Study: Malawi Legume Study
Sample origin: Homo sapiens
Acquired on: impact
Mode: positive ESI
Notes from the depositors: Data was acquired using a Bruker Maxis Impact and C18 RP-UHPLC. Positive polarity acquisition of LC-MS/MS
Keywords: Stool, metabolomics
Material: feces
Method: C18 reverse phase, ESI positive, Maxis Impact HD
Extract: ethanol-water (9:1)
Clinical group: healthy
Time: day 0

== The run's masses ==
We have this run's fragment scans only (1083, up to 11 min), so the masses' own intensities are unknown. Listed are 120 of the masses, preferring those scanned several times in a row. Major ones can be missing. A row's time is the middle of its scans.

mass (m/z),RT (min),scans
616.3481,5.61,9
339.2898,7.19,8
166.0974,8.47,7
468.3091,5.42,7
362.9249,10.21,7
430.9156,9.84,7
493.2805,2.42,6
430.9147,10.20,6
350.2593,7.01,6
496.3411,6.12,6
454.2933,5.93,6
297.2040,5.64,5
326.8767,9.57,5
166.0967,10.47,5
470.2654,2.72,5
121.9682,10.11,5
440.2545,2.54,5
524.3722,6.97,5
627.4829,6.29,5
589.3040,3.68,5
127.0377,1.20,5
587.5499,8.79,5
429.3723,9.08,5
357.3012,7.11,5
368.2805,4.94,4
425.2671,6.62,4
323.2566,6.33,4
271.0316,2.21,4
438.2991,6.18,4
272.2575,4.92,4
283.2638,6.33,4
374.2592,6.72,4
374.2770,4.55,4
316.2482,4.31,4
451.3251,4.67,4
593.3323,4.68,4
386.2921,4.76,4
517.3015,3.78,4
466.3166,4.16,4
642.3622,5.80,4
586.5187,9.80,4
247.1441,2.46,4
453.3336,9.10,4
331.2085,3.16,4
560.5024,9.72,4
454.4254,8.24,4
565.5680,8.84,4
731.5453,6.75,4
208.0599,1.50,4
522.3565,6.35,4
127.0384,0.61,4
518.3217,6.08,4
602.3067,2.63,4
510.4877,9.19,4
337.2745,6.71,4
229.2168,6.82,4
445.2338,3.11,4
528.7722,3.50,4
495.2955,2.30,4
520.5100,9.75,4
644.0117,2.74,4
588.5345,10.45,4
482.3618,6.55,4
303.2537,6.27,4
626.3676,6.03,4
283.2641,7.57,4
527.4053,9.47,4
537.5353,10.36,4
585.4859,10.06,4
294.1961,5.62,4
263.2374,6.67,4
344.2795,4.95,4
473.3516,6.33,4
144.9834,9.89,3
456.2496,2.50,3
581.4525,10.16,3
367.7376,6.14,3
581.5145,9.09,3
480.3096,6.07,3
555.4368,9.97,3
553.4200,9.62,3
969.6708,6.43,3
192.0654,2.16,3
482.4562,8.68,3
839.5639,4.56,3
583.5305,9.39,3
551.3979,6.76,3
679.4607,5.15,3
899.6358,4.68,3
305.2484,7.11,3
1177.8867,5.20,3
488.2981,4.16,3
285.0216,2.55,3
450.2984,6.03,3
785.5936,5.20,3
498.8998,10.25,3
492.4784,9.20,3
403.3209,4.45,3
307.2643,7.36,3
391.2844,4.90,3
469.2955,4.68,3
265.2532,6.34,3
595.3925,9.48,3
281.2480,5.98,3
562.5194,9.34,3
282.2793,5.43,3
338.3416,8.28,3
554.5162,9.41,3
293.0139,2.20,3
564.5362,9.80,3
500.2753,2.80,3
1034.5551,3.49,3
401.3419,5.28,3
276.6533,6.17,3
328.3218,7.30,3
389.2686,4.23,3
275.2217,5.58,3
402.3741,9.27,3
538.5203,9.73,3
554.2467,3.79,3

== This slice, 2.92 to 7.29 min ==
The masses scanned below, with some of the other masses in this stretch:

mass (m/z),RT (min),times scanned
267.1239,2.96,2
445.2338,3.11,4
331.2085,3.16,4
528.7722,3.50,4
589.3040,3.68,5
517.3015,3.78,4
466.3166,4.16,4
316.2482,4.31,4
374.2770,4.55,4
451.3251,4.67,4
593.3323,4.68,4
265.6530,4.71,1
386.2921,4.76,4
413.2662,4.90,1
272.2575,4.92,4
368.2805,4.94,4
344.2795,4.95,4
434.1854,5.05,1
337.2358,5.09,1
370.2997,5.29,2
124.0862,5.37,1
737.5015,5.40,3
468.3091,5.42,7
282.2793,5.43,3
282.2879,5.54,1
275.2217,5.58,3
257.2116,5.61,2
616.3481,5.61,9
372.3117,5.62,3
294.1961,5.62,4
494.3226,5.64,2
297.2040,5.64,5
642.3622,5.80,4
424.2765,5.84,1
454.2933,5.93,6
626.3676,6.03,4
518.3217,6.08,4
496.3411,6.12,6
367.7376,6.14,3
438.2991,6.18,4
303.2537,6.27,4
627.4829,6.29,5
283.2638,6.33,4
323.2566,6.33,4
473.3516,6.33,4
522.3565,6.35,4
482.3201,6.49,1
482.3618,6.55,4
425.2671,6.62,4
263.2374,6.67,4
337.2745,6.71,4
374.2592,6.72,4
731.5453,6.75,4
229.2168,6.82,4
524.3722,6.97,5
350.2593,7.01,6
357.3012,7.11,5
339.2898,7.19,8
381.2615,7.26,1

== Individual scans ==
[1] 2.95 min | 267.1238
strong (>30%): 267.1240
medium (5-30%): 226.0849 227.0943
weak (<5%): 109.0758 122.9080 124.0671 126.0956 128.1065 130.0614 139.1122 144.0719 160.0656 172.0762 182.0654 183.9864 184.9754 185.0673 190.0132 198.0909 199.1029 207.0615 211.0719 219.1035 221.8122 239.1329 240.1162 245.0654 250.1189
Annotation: Tentatively Nevirapine, Cc1ccnc2c1N=C(O)c1cccnc1N2C1CC1 (C15H14N4O, [M+H]+).

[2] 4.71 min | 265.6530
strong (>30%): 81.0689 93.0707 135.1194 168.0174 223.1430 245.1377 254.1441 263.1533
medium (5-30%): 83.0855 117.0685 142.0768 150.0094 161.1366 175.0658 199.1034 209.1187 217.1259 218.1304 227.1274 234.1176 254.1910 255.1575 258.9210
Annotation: No annotation.

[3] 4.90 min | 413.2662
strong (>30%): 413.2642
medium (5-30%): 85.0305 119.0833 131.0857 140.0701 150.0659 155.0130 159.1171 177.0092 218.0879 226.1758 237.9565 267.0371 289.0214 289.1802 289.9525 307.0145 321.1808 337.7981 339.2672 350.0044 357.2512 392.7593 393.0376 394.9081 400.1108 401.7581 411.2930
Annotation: Ion formula probably C24H38NaO4+. A better scan would help confirm this.

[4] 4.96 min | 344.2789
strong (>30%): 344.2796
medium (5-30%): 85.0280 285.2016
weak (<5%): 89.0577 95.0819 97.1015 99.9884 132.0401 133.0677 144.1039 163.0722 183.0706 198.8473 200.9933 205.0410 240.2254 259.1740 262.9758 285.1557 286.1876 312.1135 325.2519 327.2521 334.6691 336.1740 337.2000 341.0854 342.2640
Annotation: Ion formula C19H38NO4+; adduct and structure open.

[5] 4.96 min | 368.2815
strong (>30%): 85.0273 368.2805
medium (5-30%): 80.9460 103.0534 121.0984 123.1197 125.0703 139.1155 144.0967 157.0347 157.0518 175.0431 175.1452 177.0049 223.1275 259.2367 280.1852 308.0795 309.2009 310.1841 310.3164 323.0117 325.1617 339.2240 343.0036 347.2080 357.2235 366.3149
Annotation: Ion formula probably C21H38NO4+. A better scan would help confirm this.

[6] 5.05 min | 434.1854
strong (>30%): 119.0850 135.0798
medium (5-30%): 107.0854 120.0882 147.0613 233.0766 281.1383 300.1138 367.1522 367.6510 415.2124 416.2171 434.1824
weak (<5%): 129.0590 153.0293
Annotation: Low-mass fragments fit 119.0850 C9H11+, 107.0854 C8H11+.

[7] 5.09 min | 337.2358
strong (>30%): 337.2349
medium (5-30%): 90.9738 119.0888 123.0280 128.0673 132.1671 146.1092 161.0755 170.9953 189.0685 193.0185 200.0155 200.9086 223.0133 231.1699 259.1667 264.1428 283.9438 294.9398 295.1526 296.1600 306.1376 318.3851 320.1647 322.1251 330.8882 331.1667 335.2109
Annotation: Ion formula probably C20H33O4+. A better scan would help confirm this.

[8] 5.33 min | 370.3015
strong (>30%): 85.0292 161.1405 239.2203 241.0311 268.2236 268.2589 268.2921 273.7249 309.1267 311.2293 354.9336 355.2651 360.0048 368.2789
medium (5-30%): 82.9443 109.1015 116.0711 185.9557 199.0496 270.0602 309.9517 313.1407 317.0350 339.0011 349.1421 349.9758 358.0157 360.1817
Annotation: Low-mass fragments fit 161.1405 C6H17N4O+, 116.0711 C5H10NO2+, 109.1015 C8H13+, 85.0292 C4H5O2+.

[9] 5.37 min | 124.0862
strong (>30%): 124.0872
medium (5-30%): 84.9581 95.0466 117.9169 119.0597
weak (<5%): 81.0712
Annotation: Ion formula probably C6H10N3+. A better scan would help confirm this.

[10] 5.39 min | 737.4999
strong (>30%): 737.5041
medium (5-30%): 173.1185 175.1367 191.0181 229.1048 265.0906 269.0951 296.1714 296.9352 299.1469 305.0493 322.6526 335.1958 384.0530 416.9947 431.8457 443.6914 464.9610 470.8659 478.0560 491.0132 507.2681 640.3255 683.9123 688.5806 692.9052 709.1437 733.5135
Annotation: Ion formula probably C36H74NaO13+. This ion alone may not settle the call.

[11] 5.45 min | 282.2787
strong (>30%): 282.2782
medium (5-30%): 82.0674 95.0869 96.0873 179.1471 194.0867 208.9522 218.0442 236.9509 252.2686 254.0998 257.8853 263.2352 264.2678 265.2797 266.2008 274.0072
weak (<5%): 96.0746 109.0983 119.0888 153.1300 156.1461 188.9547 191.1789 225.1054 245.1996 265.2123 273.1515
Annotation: Ion formula probably C18H36NO+.

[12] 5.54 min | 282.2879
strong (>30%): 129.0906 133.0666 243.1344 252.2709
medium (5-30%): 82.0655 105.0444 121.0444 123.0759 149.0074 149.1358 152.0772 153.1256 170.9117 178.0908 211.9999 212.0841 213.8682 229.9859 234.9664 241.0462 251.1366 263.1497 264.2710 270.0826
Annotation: Low-mass fragments fit 82.0655 C5H8N+.

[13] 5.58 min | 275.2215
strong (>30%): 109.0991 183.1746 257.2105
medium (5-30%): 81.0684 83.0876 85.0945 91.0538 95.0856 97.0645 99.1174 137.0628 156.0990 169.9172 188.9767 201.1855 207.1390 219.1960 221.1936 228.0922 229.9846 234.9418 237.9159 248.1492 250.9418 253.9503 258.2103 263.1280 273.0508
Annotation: A weak lead: MG 12:0, C15H30O4, [M+H]+.
Peak assignments:
  257.2105: C15H29O3+ loss of H2O
  219.1960: C12H27O3+ loss of C3H4O
  201.1855: C12H25O2+ loss of C3H6O2
  183.1746: C12H23O+ loss of C3H8O3
  99.1174: C7H15+
  97.0645: C6H9O+
  95.0856: C7H11+
  91.0538: C7H7+

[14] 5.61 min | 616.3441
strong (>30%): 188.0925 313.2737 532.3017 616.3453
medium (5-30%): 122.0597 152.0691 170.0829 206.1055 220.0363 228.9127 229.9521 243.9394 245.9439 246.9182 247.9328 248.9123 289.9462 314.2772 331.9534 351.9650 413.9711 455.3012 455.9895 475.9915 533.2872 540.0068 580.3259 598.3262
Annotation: C27H55NO12P+; most likely C27H54NO12P as [M+H]+. No structure assigned. A better scan would help confirm this.
Peak assignments:
  616.3453: C27H55NO12P+ precursor
  580.3259: C27H51NO10P+ loss of 2 H2O
  533.2872: C26H46O9P+
  532.3017: C26H47NO8P+
  455.3012: C25H43O7+
  313.2737: C19H37O3+
  220.0363: C7H11NO5P+
  188.0925: C8H14NO4+
  122.0597: C7H8NO+
Structure candidates for C27H54NO12P [M+H]+, most likely first:
  0.27 CCCCCCCCCCCCCCCC(=O)OCC(O)COP(=O)(O)OCCNCC1(O)OCC(O)C(O)C1O
  0.17 CCCCCCCCCCCCCCCC(=O)OC(CO)COP(=O)(O)OCCNCC1(O)OCC(O)C(O)C1O
  0.56 something else

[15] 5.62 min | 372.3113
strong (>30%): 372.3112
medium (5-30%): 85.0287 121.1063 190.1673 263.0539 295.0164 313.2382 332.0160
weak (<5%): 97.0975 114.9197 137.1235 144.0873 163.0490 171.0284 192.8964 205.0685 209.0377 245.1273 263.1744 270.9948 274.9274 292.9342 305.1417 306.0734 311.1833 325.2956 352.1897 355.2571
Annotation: Ion formula probably C21H42NO4+.

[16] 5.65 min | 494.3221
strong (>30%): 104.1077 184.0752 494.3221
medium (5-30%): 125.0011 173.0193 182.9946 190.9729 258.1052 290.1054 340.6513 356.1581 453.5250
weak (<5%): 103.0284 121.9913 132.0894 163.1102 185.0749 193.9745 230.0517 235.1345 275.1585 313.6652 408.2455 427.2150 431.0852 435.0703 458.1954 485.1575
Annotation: A weak lead: LPC 16:1, C24H48NO7P, [M+H]+.
Peak assignments:
  494.3221: C24H49NO7P+ precursor
  184.0752: C12H10NO+
  104.1077: C5H14NO+

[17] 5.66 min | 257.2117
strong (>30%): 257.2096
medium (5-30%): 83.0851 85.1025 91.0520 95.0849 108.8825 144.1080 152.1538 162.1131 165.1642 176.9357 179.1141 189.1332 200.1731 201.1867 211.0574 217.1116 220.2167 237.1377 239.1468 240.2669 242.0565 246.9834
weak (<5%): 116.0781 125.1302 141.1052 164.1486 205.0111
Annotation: Ion formula probably C15H29O3+.

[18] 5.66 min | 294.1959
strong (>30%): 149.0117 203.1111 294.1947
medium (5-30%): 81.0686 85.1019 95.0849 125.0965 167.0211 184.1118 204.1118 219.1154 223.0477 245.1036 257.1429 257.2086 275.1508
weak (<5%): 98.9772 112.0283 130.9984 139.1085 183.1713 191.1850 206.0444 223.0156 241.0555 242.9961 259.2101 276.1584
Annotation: Low-mass fragments fit 95.0849 C7H11+, 85.1019 C6H13+.

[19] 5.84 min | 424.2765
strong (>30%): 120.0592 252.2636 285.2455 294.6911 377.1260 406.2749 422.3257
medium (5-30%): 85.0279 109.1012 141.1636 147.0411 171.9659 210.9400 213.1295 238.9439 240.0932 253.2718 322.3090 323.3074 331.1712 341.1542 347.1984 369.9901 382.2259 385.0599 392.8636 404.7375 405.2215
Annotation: Low-mass fragments fit 141.1636 C10H21+, 109.1012 C8H13+, 85.0279 C4H5O2+.

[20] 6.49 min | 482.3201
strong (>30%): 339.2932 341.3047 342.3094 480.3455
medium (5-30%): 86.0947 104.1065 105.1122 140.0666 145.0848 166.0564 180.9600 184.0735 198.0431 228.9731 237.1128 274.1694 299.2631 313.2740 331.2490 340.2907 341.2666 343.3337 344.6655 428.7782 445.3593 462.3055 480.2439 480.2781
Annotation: Low-mass fragments fit 104.1065 C5H14NO+. Often a marker: 104.1065 (choline); isomers are possible.

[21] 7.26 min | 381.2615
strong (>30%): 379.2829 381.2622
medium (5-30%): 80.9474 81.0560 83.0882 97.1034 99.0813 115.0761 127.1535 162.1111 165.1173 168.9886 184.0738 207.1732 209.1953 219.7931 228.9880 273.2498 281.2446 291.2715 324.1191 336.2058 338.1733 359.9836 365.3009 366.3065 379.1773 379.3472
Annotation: Low-mass fragments fit 115.0761 C6H11O2+, 99.0813 C6H11O+.

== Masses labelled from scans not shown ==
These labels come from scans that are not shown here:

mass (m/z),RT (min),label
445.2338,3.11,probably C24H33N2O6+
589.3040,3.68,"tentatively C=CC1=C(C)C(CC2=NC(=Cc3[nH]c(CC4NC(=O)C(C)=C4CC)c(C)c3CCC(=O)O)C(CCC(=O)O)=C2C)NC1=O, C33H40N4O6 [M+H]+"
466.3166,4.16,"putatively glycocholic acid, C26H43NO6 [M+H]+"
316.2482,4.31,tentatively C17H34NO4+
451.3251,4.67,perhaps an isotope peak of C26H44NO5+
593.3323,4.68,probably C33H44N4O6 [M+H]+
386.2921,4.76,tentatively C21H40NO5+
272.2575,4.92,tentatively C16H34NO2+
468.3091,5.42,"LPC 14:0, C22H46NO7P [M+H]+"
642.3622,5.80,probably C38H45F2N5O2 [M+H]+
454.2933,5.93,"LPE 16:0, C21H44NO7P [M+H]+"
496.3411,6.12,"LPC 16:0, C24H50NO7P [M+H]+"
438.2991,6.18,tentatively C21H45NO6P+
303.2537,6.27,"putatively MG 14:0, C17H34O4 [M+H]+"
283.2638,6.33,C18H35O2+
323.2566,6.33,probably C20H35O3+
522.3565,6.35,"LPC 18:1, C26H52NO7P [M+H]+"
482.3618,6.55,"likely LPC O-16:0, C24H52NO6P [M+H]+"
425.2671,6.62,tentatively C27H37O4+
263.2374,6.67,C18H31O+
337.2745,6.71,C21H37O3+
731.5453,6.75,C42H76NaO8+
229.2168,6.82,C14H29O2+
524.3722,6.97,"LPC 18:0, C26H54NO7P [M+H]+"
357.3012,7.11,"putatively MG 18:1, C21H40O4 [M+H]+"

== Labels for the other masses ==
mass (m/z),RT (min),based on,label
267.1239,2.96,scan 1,"tentatively Nevirapine, C15H14N4O [M+H]+"
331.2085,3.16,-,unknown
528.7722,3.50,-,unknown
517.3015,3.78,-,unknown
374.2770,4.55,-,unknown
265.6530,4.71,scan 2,unknown
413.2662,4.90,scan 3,tentatively C24H38NaO4+
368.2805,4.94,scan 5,tentatively C21H38NO4+
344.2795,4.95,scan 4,probably C19H38NO4+
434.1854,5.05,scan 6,unknown
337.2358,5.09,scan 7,tentatively C20H33O4+
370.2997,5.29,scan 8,unknown
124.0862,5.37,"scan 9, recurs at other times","tentatively C6H10N3+ (perhaps background, or a peak's tail)"
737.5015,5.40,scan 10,tentatively C36H74NaO13+
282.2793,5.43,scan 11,tentatively C18H36NO+
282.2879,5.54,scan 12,unknown
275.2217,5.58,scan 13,"tentatively MG 12:0, C15H30O4 [M+H]+"
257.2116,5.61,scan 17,tentatively C15H29O3+
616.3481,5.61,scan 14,probably C27H54NO12P [M+H]+
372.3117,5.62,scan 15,tentatively C21H42NO4+
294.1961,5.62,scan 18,unknown
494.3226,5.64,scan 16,"tentatively LPC 16:1, C24H48NO7P [M+H]+"
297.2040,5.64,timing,probably [M+Na]+ of the molecule that gives 275.2217 (tentatively MG 12:0)
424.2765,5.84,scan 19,unknown
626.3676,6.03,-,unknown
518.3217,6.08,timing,probably [M+Na]+ of the molecule that gives 496.3411 (LPC 16:0)
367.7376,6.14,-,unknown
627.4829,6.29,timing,probably [2M+Na]+ of the molecule that gives 303.2537 (putatively MG 14:0)
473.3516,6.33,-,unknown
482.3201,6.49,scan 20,unknown
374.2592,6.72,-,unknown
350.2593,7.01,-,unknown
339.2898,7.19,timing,probably [M+H-H2O]+ of the molecule that gives 357.3012 (putatively MG 18:1)
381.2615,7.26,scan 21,unknown

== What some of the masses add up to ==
- At 5.58 min, 2 masses probably come from one molecule, tentatively MG 12:0 (C15H30O4): 275.2217 [M+H]+ and 297.2040 [M+Na]+.
- At 6.12 min, 2 masses probably come from one molecule, LPC 16:0 (C24H50NO7P): 496.3411 [M+H]+ and 518.3217 [M+Na]+.
- At 6.27 min, 2 masses probably come from one molecule, putatively MG 14:0 (C17H34O4): 303.2537 [M+H]+ and 627.4829 [2M+Na]+.
- At 7.11 min, 2 masses probably come from one molecule, putatively MG 18:1 (C21H40O4): 357.3012 [M+H]+ and 339.2898 [M+H-H2O]+.